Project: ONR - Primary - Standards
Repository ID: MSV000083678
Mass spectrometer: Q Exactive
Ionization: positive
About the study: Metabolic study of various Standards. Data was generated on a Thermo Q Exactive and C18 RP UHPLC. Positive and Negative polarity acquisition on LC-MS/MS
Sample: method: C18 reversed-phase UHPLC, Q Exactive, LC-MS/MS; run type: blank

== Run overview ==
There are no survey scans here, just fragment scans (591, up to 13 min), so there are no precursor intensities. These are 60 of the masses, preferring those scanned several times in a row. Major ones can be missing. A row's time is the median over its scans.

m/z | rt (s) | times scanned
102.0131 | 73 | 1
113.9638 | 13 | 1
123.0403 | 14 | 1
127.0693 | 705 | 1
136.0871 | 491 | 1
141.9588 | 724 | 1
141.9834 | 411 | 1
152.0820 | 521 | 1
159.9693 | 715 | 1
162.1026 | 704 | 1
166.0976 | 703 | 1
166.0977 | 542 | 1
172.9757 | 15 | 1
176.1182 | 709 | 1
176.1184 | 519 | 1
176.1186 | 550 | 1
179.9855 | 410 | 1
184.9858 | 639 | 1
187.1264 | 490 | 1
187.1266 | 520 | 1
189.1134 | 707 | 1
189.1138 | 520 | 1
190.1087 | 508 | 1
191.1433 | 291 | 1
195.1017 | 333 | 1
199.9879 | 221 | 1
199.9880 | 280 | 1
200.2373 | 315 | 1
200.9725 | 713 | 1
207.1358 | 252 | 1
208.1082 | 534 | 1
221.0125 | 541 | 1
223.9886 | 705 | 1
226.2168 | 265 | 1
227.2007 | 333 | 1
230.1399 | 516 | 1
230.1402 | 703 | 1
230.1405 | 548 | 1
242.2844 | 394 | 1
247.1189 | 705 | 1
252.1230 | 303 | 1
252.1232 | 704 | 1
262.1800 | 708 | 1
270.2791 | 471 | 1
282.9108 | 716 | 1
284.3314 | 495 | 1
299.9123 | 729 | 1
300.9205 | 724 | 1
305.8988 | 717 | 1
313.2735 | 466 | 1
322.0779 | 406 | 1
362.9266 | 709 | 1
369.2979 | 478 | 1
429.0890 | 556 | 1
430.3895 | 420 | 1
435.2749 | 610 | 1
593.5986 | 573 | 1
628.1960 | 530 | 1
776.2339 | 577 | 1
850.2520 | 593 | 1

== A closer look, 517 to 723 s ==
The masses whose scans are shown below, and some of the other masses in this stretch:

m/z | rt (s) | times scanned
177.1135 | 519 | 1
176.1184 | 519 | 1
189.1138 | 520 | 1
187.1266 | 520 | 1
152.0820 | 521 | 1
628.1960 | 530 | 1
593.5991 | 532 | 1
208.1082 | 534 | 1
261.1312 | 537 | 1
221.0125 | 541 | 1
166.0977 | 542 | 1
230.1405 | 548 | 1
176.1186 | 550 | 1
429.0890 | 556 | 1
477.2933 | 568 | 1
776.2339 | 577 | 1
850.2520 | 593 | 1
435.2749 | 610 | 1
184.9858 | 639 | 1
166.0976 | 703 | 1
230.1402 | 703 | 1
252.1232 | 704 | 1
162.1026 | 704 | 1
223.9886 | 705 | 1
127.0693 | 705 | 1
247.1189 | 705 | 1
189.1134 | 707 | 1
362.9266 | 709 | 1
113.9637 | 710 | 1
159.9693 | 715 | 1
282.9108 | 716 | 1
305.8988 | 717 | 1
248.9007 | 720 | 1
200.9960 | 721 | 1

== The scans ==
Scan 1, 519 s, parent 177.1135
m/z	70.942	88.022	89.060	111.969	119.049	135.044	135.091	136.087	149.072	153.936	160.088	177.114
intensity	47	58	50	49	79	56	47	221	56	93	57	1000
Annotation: Mass differences fit NH3 to 160.088. Fragment formulas: 160.088 C9H10N3+, 136.087 C7H10N3+. Composition C9H13N4+; not identified further.

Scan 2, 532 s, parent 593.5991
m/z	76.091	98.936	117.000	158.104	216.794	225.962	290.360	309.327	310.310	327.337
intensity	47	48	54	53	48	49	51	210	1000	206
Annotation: Assigned ions: 310.310 C20H40NO+, 309.327 C20H41N2+. Likely CCCCCCCCCCCCCCCCCC(=O)NCCNC(=O)CCCCCCCCCCCCCCCCC or a close isomer (C38H76N2O2, [M+H]+).

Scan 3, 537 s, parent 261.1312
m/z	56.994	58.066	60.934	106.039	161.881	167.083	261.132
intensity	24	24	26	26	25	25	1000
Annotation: Best ion formula, uncertain: C10H22NaO6+. This ion alone may not settle the call.

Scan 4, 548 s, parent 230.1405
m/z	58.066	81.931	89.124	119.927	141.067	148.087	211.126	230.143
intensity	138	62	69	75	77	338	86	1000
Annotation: Not annotated.

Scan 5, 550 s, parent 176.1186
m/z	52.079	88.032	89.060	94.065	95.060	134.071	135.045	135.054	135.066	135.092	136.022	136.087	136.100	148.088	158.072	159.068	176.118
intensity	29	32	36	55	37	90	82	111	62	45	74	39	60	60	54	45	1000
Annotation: Mass differences fit C2H4 to 148.088, C3H6 to 134.071. Composition C10H14N3+; not identified further. This scan alone may not settle the call.

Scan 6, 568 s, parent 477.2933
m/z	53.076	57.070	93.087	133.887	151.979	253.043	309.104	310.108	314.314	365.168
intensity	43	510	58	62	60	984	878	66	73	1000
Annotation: Best ion formula, uncertain: C28H43FO3P+.
Ranked candidates for C28H42FO3P [M+H]+:
- CC(C)(C)c1ccc(OP(=O)(F)Oc2ccc(C(C)(C)C)cc2C(C)(C)C)c(C(C)(C)C)c1 0.49
- none of these 0.51

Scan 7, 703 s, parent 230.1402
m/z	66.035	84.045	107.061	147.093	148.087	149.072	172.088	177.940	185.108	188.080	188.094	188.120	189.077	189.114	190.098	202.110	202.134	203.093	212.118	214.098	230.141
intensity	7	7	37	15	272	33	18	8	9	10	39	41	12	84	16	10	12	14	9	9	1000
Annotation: Composition C12H16N5+; not identified further. This scan alone may not settle the call.

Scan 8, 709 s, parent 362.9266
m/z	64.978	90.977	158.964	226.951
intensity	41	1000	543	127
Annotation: Likely salt cluster ion.

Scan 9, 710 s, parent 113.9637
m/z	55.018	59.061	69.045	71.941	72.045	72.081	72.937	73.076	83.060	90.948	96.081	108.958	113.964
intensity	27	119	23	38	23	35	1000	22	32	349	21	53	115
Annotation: Likely iron adduct ion: FeC2H4NO+.

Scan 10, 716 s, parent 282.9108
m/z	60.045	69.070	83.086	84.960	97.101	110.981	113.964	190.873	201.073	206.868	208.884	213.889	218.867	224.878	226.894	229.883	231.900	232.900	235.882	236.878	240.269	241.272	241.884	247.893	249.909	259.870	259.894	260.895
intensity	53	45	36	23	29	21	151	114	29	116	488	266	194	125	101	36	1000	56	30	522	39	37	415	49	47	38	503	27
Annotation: Likely inorganic or metal-containing ion.

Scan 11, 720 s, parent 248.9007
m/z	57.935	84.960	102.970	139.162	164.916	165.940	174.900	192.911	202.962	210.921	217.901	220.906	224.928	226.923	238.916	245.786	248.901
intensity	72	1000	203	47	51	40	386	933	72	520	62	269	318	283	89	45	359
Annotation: Likely inorganic or metal-containing ion.

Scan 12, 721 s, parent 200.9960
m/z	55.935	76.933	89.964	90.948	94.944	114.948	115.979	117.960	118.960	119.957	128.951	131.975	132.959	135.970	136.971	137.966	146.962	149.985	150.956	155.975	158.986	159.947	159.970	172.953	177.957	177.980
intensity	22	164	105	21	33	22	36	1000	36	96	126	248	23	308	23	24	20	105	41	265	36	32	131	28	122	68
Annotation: Likely inorganic or metal-containing ion.

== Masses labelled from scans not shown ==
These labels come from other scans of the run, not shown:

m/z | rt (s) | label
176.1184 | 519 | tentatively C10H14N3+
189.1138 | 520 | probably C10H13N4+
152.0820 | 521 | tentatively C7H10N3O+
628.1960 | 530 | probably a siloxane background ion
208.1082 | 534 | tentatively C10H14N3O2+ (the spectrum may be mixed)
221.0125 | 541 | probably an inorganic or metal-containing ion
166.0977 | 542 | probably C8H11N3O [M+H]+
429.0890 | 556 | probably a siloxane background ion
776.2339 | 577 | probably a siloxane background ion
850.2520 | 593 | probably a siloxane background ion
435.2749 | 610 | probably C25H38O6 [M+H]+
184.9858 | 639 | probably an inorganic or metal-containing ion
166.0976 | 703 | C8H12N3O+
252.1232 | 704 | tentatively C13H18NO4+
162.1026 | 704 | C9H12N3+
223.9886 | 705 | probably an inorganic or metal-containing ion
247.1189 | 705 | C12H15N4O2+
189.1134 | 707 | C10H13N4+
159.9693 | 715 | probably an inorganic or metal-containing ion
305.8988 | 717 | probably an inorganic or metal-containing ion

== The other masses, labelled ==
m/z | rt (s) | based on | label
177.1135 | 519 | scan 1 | probably C9H13N4+
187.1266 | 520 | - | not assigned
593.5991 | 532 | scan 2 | likely CCCCCCCCCCCCCCCCCC(=O)NCCNC(=O)CCCCCCCCCCCCCCCCC or an isomer, C38H76N2O2 [M+H]+, usually a lab contaminant
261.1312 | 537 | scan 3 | tentatively C10H22NaO6+
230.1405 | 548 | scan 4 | not assigned
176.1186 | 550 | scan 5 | probably C10H14N3+
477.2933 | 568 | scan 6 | tentatively C28H43FO3P+
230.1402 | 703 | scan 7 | probably C12H16N5+
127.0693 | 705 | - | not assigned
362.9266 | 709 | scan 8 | probably a salt cluster ion
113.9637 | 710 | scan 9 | probably an iron adduct ion
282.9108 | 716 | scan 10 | probably an inorganic or metal-containing ion
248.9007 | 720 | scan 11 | probably an inorganic or metal-containing ion
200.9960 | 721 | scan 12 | probably an inorganic or metal-containing ion